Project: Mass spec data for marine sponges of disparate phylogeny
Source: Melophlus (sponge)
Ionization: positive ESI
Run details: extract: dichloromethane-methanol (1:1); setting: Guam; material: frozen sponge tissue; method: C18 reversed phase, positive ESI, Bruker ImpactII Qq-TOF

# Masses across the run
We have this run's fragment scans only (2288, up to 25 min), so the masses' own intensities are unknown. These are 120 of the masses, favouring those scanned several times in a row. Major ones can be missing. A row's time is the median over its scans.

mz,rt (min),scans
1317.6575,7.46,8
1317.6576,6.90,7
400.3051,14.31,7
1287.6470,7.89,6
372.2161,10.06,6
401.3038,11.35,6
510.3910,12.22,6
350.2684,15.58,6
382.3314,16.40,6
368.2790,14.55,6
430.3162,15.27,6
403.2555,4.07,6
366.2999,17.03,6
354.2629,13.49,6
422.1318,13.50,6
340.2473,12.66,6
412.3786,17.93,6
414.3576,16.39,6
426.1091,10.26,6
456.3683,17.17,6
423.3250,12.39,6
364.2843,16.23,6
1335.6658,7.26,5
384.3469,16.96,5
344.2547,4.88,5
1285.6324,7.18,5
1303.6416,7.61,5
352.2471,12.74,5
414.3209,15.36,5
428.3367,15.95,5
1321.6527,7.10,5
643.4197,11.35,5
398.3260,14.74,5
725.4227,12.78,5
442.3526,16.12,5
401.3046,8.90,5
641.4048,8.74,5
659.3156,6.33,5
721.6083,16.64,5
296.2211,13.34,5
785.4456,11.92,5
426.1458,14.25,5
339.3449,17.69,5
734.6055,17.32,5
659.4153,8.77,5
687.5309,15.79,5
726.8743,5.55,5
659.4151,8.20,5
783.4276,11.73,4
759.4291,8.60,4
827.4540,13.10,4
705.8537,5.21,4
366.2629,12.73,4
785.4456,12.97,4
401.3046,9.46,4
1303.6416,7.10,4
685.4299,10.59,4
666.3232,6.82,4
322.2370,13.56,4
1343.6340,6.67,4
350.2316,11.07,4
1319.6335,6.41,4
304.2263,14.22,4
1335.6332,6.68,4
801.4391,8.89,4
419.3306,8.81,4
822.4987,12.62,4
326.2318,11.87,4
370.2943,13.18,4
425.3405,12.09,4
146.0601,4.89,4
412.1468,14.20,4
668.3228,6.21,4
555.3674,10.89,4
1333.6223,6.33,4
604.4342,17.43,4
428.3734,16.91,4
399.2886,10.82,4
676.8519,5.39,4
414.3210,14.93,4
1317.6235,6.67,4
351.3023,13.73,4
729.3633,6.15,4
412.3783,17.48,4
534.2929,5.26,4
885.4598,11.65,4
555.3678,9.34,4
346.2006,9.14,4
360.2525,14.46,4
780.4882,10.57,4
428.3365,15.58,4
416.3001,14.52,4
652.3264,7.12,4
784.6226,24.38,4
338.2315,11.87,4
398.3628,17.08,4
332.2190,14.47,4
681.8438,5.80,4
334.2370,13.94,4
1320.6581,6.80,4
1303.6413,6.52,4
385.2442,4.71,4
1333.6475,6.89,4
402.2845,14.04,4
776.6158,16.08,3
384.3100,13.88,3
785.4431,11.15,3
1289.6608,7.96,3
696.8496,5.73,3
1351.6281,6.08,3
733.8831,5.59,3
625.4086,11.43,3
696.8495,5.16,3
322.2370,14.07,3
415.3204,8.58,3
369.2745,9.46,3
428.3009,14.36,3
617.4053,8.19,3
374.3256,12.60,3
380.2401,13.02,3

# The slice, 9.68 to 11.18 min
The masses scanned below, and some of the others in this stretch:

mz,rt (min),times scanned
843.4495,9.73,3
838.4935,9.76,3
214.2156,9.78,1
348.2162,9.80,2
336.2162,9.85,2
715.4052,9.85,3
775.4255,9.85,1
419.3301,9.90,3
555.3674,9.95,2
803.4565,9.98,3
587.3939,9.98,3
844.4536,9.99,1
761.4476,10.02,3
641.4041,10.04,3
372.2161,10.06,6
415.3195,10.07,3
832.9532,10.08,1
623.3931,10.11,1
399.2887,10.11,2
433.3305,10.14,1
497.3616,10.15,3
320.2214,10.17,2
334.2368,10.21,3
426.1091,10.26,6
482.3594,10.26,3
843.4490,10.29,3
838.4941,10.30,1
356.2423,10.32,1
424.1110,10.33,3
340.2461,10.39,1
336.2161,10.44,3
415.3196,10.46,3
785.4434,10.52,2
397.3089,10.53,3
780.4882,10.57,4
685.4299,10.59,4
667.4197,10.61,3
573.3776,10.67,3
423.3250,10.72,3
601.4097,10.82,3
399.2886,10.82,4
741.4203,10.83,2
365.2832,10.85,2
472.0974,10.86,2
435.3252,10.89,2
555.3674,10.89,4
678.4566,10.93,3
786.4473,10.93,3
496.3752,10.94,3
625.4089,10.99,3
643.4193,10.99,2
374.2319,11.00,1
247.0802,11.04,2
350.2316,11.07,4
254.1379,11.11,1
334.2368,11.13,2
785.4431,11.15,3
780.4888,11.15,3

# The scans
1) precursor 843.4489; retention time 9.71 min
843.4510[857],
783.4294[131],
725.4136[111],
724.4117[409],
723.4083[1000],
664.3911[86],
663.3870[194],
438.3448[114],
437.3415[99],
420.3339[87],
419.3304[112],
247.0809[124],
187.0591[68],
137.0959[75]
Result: C44H68NaO14+; most likely C44H68O14 as [M+Na]+. No structure assigned. Estimated probability 0.97. Likely class: Prenol lipids.
Assigned peaks:
- 137.0959: C9H13O+
- 187.0591: C8H11O5+
- 247.0809: C10H15O7+
- 437.3415: C30H45O2+
- 438.3448: C28H47NaO2+•
- 663.3870: C38H56NaO8+
- 783.4294: C42H64NaO12+
- 843.4510: C44H68NaO14+ (precursor)
Possible structures for C44H68O14 [M+Na]+ (probability):
- pouoside D, CC(=O)OC(C=C(C)C(CC1C(C)=CCC(=O)C1(C)C)OC(C)=O)CC=C(C)CCC1C(C)(OC(C)=O)CCC(OC2OC(CO)C(O)C(O)C2OC(C)=O)C1(C)C, p=0.13
- not listed, p=0.87

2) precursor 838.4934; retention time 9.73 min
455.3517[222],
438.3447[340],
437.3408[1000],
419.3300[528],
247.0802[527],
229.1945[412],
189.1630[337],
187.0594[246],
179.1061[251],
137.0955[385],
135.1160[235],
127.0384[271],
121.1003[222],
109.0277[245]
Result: Comes out with scan 1, and the two masses fit one molecule, C44H68O14, as [M+Na]+ there and [M+NH4]+ here. The ion is then C44H72NO14+.
Assigned peaks:
- 109.0277: C6H5O2+
- 121.1003: C9H13+
- 127.0384: C6H7O3+
- 135.1160: C10H15+
- 137.0955: C9H13O+
- 179.1061: C11H15O2+
- 187.0594: C8H11O5+
- 189.1630: C14H21+
- 229.1945: C17H25+
- 247.0802: C10H15O7+
- 419.3300: C30H43O+
- 437.3408: C30H45O2+
- 455.3517: C30H47O3+

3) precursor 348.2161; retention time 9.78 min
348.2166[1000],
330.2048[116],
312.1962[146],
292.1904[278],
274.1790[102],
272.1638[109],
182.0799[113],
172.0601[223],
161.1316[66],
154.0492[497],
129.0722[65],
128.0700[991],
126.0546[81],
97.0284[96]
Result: C20H30NO4+; most likely C20H29NO4 as [M+H]+. No structure assigned. Estimated probability 0.86.
Assigned peaks:
- 97.0284: C5H5O2+
- 126.0546: C6H8NO2+
- 128.0700: C6H10NO2+
- 154.0492: C7H8NO3+
- 161.1316: C12H17+
- 172.0601: C7H10NO4+
- 272.1638: C17H22NO2+
- 274.1790: C17H24NO2+
- 292.1904: C17H26NO3+
- 312.1962: C20H26NO2+
- 330.2048: C20H28NO3+
- 348.2166: C20H30NO4+ (precursor)

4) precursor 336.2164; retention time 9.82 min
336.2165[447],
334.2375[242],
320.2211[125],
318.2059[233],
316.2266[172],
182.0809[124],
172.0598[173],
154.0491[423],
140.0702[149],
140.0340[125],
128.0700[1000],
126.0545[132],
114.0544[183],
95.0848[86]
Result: C19H30NO4+; most likely C19H29NO4 as [M+H]+. No structure assigned. Estimated probability 0.88.
Assigned peaks:
- 95.0848: C7H11+
- 114.0544: C5H8NO2+
- 126.0545: C6H8NO2+
- 128.0700: C6H10NO2+
- 140.0340: C6H6NO3+
- 140.0702: C7H10NO2+
- 154.0491: C7H8NO3+
- 172.0598: C7H10NO4+
- 182.0809: C9H12NO3+
- 318.2059: C19H28NO3+
- 336.2165: C19H30NO4+ (precursor)

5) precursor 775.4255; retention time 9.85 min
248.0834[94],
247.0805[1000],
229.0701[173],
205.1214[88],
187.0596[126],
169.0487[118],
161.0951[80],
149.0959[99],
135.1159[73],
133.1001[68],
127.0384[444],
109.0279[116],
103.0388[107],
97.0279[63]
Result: C42H63O13+; most likely C42H62O13 as [M+H]+. No structure assigned. Estimated probability 0.75.
Assigned peaks:
- 97.0279: C5H5O2+
- 103.0388: C4H7O3+
- 109.0279: C6H5O2+
- 127.0384: C6H7O3+
- 135.1159: C10H15+
- 149.0959: C10H13O+
- 161.0951: C11H13O+
- 169.0487: C8H9O4+
- 187.0596: C8H11O5+
- 205.1214: C13H17O2+
- 229.0701: C10H13O6+
- 247.0805: C10H15O7+

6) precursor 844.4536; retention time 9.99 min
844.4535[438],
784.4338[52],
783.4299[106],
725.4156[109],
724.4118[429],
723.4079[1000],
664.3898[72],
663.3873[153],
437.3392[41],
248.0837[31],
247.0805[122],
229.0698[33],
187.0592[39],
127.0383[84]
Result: C44H68NaO14+; most likely C44H68O14 as [M+Na]+. No structure assigned. Estimated probability 0.89. Likely class: Prenol lipids. What was isolated is the M+1 isotope of that ion.

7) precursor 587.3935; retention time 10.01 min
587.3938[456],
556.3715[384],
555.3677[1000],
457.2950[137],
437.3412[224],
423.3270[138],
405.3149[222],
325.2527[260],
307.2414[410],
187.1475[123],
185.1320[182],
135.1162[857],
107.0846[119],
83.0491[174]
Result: Ion formula probably C35H55O7+. Estimated probability 0.82.
Assigned peaks:
- 83.0491: C5H7O+
- 107.0846: C8H11+
- 135.1162: C10H15+
- 185.1320: C14H17+
- 187.1475: C14H19+
- 307.2414: C23H31+
- 325.2527: C23H33O+
- 405.3149: C29H41O+
- 423.3270: C29H43O2+
- 437.3412: C30H45O2+
- 457.2950: C28H41O5+
- 555.3677: C34H51O6+
- 587.3938: C35H55O7+ (precursor)

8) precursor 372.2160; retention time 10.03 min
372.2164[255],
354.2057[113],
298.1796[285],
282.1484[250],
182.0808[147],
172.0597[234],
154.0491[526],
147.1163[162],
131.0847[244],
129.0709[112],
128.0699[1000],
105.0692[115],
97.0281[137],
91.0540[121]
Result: Ion formula C22H30NO4+; adduct and structure open. Estimated probability 0.98.
Assigned peaks:
- 91.0540: C7H7+
- 97.0281: C5H5O2+
- 105.0692: C8H9+
- 128.0699: C6H10NO2+
- 131.0847: C10H11+
- 147.1163: C11H15+
- 154.0491: C7H8NO3+
- 172.0597: C7H10NO4+
- 182.0808: C9H12NO3+
- 282.1484: C18H20NO2+
- 298.1796: C19H24NO2+
- 354.2057: C22H28NO3+
- 372.2164: C22H30NO4+ (precursor)

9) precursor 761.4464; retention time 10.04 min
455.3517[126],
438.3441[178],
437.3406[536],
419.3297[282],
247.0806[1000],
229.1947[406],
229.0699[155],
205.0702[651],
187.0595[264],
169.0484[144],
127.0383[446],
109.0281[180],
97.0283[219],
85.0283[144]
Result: C42H65O12+; most likely C42H64O12 as [M+H]+. No structure assigned. Estimated probability 0.92. Likely class: Prenol lipids.
Assigned peaks:
- 85.0283: C4H5O2+
- 97.0283: C5H5O2+
- 109.0281: C6H5O2+
- 127.0383: C6H7O3+
- 187.0595: C8H11O5+
- 205.0702: C8H13O6+
- 229.0699: C10H13O6+
- 229.1947: C17H25+
- 247.0806: C10H15O7+
- 419.3297: C30H43O+
- 437.3406: C30H45O2+
- 455.3517: C30H47O3+

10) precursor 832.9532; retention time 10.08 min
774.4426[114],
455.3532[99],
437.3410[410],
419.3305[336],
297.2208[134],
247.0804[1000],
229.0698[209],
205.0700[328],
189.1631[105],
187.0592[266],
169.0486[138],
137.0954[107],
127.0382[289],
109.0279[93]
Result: No formula scored well. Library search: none.

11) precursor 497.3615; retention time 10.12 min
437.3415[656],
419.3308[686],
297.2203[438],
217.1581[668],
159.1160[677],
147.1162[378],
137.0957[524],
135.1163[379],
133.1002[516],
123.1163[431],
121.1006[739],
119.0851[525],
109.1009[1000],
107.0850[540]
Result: Ion formula C32H49O4+; adduct and structure open. Estimated probability 1.00. Likely class: Prenol lipids.
Assigned peaks:
- 107.0850: C8H11+
- 109.1009: C8H13+
- 119.0851: C9H11+
- 121.1006: C9H13+
- 123.1163: C9H15+
- 133.1002: C10H13+
- 135.1163: C10H15+
- 137.0957: C9H13O+
- 147.1162: C11H15+
- 159.1160: C12H15+
- 217.1581: C15H21O+
- 297.2203: C21H29O+
- 419.3308: C30H43O+
- 437.3415: C30H45O2+

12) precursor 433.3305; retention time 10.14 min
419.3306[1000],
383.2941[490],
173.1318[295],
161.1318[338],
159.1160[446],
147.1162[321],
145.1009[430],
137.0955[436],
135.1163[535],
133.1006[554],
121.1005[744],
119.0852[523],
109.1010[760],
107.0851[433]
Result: Ion formula C27H45O4+; adduct and structure open. Estimated probability 1.00.
Assigned peaks:
- 107.0851: C8H11+
- 109.1010: C8H13+
- 119.0852: C9H11+
- 121.1005: C9H13+
- 133.1006: C10H13+
- 135.1163: C10H15+
- 137.0955: C9H13O+
- 145.1009: C11H13+
- 147.1162: C11H15+
- 159.1160: C12H15+
- 161.1318: C12H17+
- 173.1318: C13H17+
- 383.2941: C26H39O2+
Possible structures for C27H44O4 [M+H]+ (probability):
- Calcitetrol, C=C1C(=CC=C2CCCC3(C)C2CCC3C(C)CCC(O)C(C)(C)O)CC(O)CC1O, p=0.15
- not listed, p=0.85

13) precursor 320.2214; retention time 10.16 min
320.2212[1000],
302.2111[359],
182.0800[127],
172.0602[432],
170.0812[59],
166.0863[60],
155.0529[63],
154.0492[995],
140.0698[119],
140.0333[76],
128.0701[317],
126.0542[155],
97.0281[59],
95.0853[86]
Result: C19H30NO3+; most likely C19H29NO3 as [M+H]+. No structure assigned. Estimated probability 0.96.
Assigned peaks:
- 95.0853: C7H11+
- 97.0281: C5H5O2+
- 126.0542: C6H8NO2+
- 128.0701: C6H10NO2+
- 140.0333: C6H6NO3+
- 140.0698: C7H10NO2+
- 154.0492: C7H8NO3+
- 166.0863: C9H12NO2+
- 170.0812: C8H12NO3+
- 182.0800: C9H12NO3+
- 302.2111: C19H28NO2+
- 320.2212: C19H30NO3+ (precursor)

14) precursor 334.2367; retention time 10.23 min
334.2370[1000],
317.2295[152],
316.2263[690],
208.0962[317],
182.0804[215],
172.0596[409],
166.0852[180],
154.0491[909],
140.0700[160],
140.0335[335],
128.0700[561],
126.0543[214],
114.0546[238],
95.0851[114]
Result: Ion formula C20H32NO3+; adduct and structure open. Estimated probability 1.00.
Assigned peaks:
- 95.0851: C7H11+
- 114.0546: C5H8NO2+
- 126.0543: C6H8NO2+
- 128.0700: C6H10NO2+
- 140.0335: C6H6NO3+
- 140.0700: C7H10NO2+
- 154.0491: C7H8NO3+
- 166.0852: C9H12NO2+
- 182.0804: C9H12NO3+
- 208.0962: C11H14NO3+
- 316.2263: C20H30NO2+
- 334.2370: C20H32NO3+ (precursor)

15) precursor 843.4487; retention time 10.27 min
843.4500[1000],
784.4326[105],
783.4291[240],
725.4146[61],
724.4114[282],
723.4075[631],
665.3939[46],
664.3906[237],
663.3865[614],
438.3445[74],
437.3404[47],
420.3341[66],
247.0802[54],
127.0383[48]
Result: C44H68NaO14+; most likely C44H68O14 as [M+Na]+. No structure assigned. Estimated probability 0.94. Likely class: Prenol lipids.
Assigned peaks:
- 127.0383: C6H7O3+
- 247.0802: C10H15O7+
- 420.3341: C28H45NaO+•
- 438.3445: C28H47NaO2+•
- 663.3865: C38H56NaO8+
- 783.4291: C42H64NaO12+
- 843.4500: C44H68NaO14+ (precursor)
Possible structures for C44H68O14 [M+Na]+ (probability):
- pouoside D, CC(=O)OC(C=C(C)C(CC1C(C)=CCC(=O)C1(C)C)OC(C)=O)CC=C(C)CCC1C(C)(OC(C)=O)CCC(OC2OC(CO)C(O)C(O)C2OC(C)=O)C1(C)C, p=0.13
- not listed, p=0.87

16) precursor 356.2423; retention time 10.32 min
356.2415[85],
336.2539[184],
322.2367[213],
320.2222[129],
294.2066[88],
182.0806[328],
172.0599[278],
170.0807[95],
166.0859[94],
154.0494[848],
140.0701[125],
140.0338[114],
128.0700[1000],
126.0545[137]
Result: C19H34NO5+; most likely C19H33NO5 as [M+H]+. No structure assigned. Estimated probability 0.98.
Assigned peaks:
- 126.0545: C6H8NO2+
- 128.0700: C6H10NO2+
- 140.0338: C6H6NO3+
- 140.0701: C7H10NO2+
- 154.0494: C7H8NO3+
- 166.0859: C9H12NO2+
- 170.0807: C8H12NO3+
- 172.0599: C7H10NO4+
- 182.0806: C9H12NO3+
- 294.2066: C17H28NO3+
- 320.2222: C19H30NO3+
- 356.2415: C19H34NO5+ (precursor)

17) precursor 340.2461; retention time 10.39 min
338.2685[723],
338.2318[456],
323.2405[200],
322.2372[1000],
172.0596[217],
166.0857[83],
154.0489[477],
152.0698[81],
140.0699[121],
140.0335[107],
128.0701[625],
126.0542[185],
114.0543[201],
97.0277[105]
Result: C19H34NO4+; most likely C19H33NO4 as [M+H]+. No structure assigned. Estimated probability 0.75.
Assigned peaks:
- 97.0277: C5H5O2+
- 114.0543: C5H8NO2+
- 126.0542: C6H8NO2+
- 128.0701: C6H10NO2+
- 140.0335: C6H6NO3+
- 140.0699: C7H10NO2+
- 152.0698: C8H10NO2+
- 154.0489: C7H8NO3+
- 166.0857: C9H12NO2+
- 172.0596: C7H10NO4+
- 322.2372: C19H32NO3+

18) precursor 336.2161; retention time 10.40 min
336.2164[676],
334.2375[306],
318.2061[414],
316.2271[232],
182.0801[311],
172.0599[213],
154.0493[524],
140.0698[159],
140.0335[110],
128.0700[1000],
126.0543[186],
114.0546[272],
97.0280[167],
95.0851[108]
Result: C19H30NO4+; most likely C19H29NO4 as [M+H]+. No structure assigned. Estimated probability 0.88.
Assigned peaks:
- 95.0851: C7H11+
- 97.0280: C5H5O2+
- 114.0546: C5H8NO2+
- 126.0543: C6H8NO2+
- 128.0700: C6H10NO2+
- 140.0335: C6H6NO3+
- 140.0698: C7H10NO2+
- 154.0493: C7H8NO3+
- 172.0599: C7H10NO4+
- 182.0801: C9H12NO3+
- 318.2061: C19H28NO3+
- 336.2164: C19H30NO4+ (precursor)

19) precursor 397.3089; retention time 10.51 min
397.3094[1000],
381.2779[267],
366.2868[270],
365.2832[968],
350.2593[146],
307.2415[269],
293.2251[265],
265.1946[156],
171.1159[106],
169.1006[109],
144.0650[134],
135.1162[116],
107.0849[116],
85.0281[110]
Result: Ion formula C27H41O2+; adduct and structure open. Another ion of the same compound would help confirm this. Estimated probability 0.93.
Assigned peaks:
- 85.0281: C4H5O2+
- 107.0849: C8H11+
- 135.1162: C10H15+
- 169.1006: C13H13+
- 171.1159: C13H15+
- 265.1946: C20H25+
- 293.2251: C22H29+
- 307.2415: C23H31+
- 350.2593: C25H34O+•
- 365.2832: C26H37O+
- 381.2779: C26H37O2+
- 397.3094: C27H41O2+ (precursor)

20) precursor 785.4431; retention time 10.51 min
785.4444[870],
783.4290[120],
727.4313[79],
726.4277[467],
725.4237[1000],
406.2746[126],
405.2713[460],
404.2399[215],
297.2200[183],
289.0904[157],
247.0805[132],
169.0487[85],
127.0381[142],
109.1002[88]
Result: C42H66NaO12+; most likely C42H66O12 as [M+Na]+. No structure assigned. Estimated probability 0.97.
Assigned peaks:
- 109.1002: C8H13+
- 127.0381: C6H7O3+
- 169.0487: C8H9O4+
- 247.0805: C10H15O7+
- 725.4237: C40H62NaO10+
- 785.4444: C42H66NaO12+ (precursor)

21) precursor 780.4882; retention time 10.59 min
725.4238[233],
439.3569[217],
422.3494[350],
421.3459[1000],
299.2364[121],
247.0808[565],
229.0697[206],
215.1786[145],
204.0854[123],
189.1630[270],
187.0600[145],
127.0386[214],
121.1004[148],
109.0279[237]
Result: Comes out with scan 20, and together they fit one molecule, C42H66O12, as [M+Na]+ there and [M+NH4]+ here. So this ion is probably C42H70NO12+.
Assigned peaks:
- 109.0279: C6H5O2+
- 121.1004: C9H13+
- 127.0386: C6H7O3+
- 187.0600: C8H11O5+
- 189.1630: C14H21+
- 204.0854: C8H14NO5+
- 215.1786: C16H23+
- 229.0697: C10H13O6+
- 247.0808: C10H15O7+
- 299.2364: C21H31O+
- 421.3459: C30H45O+
- 439.3569: C30H47O2+

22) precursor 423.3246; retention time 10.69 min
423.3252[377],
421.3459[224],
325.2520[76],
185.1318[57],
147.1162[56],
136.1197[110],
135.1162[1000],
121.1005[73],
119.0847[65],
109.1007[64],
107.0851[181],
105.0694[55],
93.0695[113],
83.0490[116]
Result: Ion formula C29H43O2+; adduct and structure open. Estimated probability 0.99.
Assigned peaks:
- 83.0490: C5H7O+
- 93.0695: C7H9+
- 105.0694: C8H9+
- 107.0851: C8H11+
- 109.1007: C8H13+
- 119.0847: C9H11+
- 121.1005: C9H13+
- 135.1162: C10H15+
- 147.1162: C11H15+
- 185.1318: C14H17+
- 325.2520: C23H33O+
- 423.3252: C29H43O2+ (precursor)

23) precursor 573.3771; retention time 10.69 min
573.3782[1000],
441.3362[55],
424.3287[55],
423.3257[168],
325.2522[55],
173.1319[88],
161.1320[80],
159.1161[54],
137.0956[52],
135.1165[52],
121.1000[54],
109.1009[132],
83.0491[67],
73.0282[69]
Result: C34H53O7+; most likely C34H52O7 as [M+H]+. No structure assigned. Estimated probability 0.95.
Assigned peaks:
- 73.0282: C3H5O2+
- 83.0491: C5H7O+
- 109.1009: C8H13+
- 135.1165: C10H15+
- 137.0956: C9H13O+
- 159.1161: C12H15+
- 161.1320: C12H17+
- 173.1319: C13H17+
- 325.2522: C23H33O+
- 423.3257: C29H43O2+
- 441.3362: C29H45O3+
- 573.3782: C34H53O7+ (precursor)

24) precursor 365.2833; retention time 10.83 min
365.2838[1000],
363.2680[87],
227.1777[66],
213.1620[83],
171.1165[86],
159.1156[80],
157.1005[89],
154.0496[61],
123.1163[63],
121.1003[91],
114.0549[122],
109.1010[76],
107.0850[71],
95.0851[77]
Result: Ion formula probably C26H37O+. Estimated probability 0.51.
Assigned peaks:
- 95.0851: C7H11+
- 107.0850: C8H11+
- 109.1010: C8H13+
- 121.1003: C9H13+
- 123.1163: C9H15+
- 157.1005: C12H13+
- 171.1165: C13H15+
- 365.2838: C26H37O+ (precursor)

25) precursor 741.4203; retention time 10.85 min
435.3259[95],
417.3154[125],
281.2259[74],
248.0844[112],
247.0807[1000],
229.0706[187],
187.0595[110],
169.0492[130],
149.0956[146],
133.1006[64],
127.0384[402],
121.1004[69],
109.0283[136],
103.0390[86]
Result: Mass differences fit C12H20O10 to 417.3154. By mass alone: 133.1006 C10H13+, 121.1004 C9H13+, 103.0390 C4H7O3+. Ranked ion formulas (unconfirmed): C42H61O11+ 0.46. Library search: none.

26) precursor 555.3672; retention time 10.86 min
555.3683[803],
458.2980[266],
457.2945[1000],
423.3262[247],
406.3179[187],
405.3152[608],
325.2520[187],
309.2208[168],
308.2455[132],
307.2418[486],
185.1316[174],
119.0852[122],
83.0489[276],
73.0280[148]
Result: Ion formula probably C34H51O6+. Estimated probability 0.65.
Assigned peaks:
- 73.0280: C3H5O2+
- 83.0489: C5H7O+
- 119.0852: C9H11+
- 185.1316: C14H17+
- 307.2418: C23H31+
- 309.2208: C22H29O+
- 325.2520: C23H33O+
- 405.3152: C29H41O+
- 423.3262: C29H43O2+
- 457.2945: C28H41O5+
- 555.3683: C34H51O6+ (precursor)

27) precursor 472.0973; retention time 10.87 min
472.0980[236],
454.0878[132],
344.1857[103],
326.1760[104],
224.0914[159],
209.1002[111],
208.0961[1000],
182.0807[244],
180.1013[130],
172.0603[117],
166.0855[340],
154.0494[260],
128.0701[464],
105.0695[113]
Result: Mass differences fit H2O to 454.0878. By mass alone: 105.0695 C8H9+. No formula scored well. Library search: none.

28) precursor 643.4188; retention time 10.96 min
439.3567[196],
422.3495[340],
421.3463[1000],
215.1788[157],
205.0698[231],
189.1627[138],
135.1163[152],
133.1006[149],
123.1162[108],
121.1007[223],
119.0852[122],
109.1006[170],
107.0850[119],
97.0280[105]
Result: Ion formula C38H59O8+; adduct and structure open. Estimated probability 0.99.
Assigned peaks:
- 97.0280: C5H5O2+
- 107.0850: C8H11+
- 109.1006: C8H13+
- 119.0852: C9H11+
- 121.1007: C9H13+
- 123.1162: C9H15+
- 133.1006: C10H13+
- 135.1163: C10H15+
- 189.1627: C14H21+
- 205.0698: C8H13O6+
- 215.1788: C16H23+
- 421.3463: C30H45O+
- 439.3567: C30H47O2+

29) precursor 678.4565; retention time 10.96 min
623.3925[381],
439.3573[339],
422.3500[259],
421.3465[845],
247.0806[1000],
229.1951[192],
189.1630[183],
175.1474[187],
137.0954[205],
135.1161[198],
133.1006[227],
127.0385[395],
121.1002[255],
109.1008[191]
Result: C38H64NO9+; most likely C38H60O9 as [M+NH4]+. No structure assigned. Estimated probability 0.96.
Assigned peaks:
- 109.1008: C8H13+
- 121.1002: C9H13+
- 127.0385: C6H7O3+
- 133.1006: C10H13+
- 135.1161: C10H15+
- 137.0954: C9H13O+
- 175.1474: C13H19+
- 189.1630: C14H21+
- 229.1951: C17H25+
- 247.0806: C10H15O7+
- 421.3465: C30H45O+
- 439.3573: C30H47O2+

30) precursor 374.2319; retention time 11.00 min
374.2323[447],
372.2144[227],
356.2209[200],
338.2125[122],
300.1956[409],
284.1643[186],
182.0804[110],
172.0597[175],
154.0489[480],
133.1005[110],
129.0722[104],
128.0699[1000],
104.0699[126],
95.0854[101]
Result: Ion formula C22H32NO4+; adduct and structure open. Estimated probability 0.99.
Assigned peaks:
- 95.0854: C7H11+
- 104.0699: C4H10NO2+
- 128.0699: C6H10NO2+
- 133.1005: C10H13+
- 154.0489: C7H8NO3+
- 172.0597: C7H10NO4+
- 182.0804: C9H12NO3+
- 284.1643: C18H22NO2+
- 300.1956: C19H26NO2+
- 338.2125: C22H28NO2+
- 356.2209: C22H30NO3+
- 374.2323: C22H32NO4+ (precursor)

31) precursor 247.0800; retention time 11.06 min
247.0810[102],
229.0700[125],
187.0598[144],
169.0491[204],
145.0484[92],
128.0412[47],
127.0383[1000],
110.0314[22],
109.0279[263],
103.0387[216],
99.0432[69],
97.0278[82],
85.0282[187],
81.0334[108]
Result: Ion formula C10H15O7+; adduct and structure open. Estimated probability 1.00.
Assigned peaks:
- 81.0334: C5H5O+
- 85.0282: C4H5O2+
- 97.0278: C5H5O2+
- 99.0432: C5H7O2+
- 103.0387: C4H7O3+
- 109.0279: C6H5O2+
- 127.0383: C6H7O3+
- 169.0491: C8H9O4+
- 187.0598: C8H11O5+
- 229.0700: C10H13O6+
- 247.0810: C10H15O7+ (precursor)

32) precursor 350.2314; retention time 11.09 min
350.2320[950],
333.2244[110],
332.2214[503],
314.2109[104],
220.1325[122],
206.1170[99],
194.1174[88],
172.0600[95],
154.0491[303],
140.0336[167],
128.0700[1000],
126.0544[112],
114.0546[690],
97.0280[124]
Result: Ion formula C20H32NO4+; adduct and structure open. Estimated probability 0.99.
Assigned peaks:
- 97.0280: C5H5O2+
- 114.0546: C5H8NO2+
- 126.0544: C6H8NO2+
- 128.0700: C6H10NO2+
- 140.0336: C6H6NO3+
- 154.0491: C7H8NO3+
- 172.0600: C7H10NO4+
- 194.1174: C11H16NO2+
- 206.1170: C12H16NO2+
- 220.1325: C13H18NO2+
- 314.2109: C20H28NO2+
- 332.2214: C20H30NO3+
- 350.2320: C20H32NO4+ (precursor)

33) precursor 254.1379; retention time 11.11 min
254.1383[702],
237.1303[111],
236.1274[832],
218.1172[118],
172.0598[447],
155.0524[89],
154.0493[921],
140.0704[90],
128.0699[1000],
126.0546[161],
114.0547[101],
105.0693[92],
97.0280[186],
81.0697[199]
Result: C13H20NO4+; most likely C13H19NO4 as [M+H]+. No structure assigned. Estimated probability 0.95.
Assigned peaks:
- 81.0697: C6H9+
- 97.0280: C5H5O2+
- 105.0693: C8H9+
- 114.0547: C5H8NO2+
- 126.0546: C6H8NO2+
- 128.0699: C6H10NO2+
- 140.0704: C7H10NO2+
- 154.0493: C7H8NO3+
- 172.0598: C7H10NO4+
- 218.1172: C13H16NO2+
- 236.1274: C13H18NO3+
- 254.1383: C13H20NO4+ (precursor)

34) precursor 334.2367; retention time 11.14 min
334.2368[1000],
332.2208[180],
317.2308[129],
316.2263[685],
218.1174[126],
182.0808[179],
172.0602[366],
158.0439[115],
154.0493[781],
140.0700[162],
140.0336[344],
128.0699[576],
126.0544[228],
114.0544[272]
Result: Ion formula C20H32NO3+; adduct and structure open. Estimated probability 1.00.
Assigned peaks:
- 114.0544: C5H8NO2+
- 126.0544: C6H8NO2+
- 128.0699: C6H10NO2+
- 140.0336: C6H6NO3+
- 140.0700: C7H10NO2+
- 154.0493: C7H8NO3+
- 182.0808: C9H12NO3+
- 218.1174: C13H16NO2+
- 316.2263: C20H30NO2+
- 334.2368: C20H32NO3+ (precursor)

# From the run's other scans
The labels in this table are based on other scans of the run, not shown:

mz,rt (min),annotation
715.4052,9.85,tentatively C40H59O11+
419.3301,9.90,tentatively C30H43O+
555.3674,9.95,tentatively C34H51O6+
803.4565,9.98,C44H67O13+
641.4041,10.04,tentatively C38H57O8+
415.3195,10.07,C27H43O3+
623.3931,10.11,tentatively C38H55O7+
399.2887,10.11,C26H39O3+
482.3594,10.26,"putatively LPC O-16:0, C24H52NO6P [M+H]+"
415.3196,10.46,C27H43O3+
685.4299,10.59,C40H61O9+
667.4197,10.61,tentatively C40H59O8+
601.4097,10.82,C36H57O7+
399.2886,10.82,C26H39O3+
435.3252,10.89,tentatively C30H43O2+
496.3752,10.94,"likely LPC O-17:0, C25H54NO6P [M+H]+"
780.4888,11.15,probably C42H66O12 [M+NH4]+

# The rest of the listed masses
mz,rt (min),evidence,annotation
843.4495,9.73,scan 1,probably C44H68O14 [M+Na]+
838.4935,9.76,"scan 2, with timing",probably [M+NH4]+ of the molecule that gives 843.4495 (C44H68O14)
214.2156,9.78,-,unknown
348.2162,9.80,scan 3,probably C20H29NO4 [M+H]+
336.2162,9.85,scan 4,probably C19H29NO4 [M+H]+
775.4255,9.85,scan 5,probably C42H62O13 [M+H]+
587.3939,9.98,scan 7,tentatively C35H55O7+
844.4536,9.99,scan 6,perhaps an isotope peak of C44H68NaO14+
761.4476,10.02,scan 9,probably C42H64O12 [M+H]+
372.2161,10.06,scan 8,C22H30NO4+
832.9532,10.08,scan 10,unknown
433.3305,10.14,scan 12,C27H45O4+
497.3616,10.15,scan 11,C32H49O4+
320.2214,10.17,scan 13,probably C19H29NO3 [M+H]+
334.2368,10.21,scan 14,C20H32NO3+
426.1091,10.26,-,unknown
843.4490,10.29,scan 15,probably C44H68O14 [M+Na]+
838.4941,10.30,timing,probably [M+NH4]+ of the molecule that gives 843.4490 (C44H68O14)
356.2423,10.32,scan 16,probably C19H33NO5 [M+H]+
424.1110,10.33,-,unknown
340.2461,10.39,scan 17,probably C19H33NO4 [M+H]+
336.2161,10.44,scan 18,probably C19H29NO4 [M+H]+
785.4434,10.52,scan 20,probably C42H66O12 [M+Na]+
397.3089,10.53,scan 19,probably C27H41O2+
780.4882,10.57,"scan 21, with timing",probably [M+NH4]+ of the molecule that gives 785.4434 (C42H66O12)
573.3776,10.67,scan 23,probably C34H52O7 [M+H]+
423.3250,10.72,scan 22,C29H43O2+
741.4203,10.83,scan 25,unknown
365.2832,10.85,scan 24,tentatively C26H37O+
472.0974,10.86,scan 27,unknown
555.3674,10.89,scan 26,tentatively C34H51O6+
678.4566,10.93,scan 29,probably C38H60O9 [M+NH4]+
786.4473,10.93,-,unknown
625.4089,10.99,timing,probably [M+H-2H2O]+ of the molecule that gives 678.4566 (C38H60O9)
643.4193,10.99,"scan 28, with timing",probably [M+H-H2O]+ of the molecule that gives 678.4566 (C38H60O9)
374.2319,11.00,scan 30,C22H32NO4+
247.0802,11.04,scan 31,C10H15O7+
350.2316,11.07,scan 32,C20H32NO4+
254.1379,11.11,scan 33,probably C13H19NO4 [M+H]+
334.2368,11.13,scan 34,C20H32NO3+
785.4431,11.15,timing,probably [M+Na]+ of the molecule that gives 780.4888 (C42H66O12)

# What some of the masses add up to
- At 9.73 min, 2 masses probably come from one molecule, C44H68O14: 843.4495 [M+Na]+ and 838.4935 [M+NH4]+.
- At 10.29 min, 2 masses probably come from one molecule, C44H68O14: 843.4490 [M+Na]+ and 838.4941 [M+NH4]+.
- At 10.52 min, 2 masses probably come from one molecule, C42H66O12: 785.4434 [M+Na]+ and 780.4882 [M+NH4]+.
- At 10.93 min, 3 masses probably come from one molecule, C38H60O9: 678.4566 [M+NH4]+, 643.4193 [M+H-H2O]+ and 625.4089 [M+H-2H2O]+.
- At 11.15 min, 2 masses probably come from one molecule, C42H66O12: 780.4888 [M+NH4]+ and 785.4431 [M+Na]+.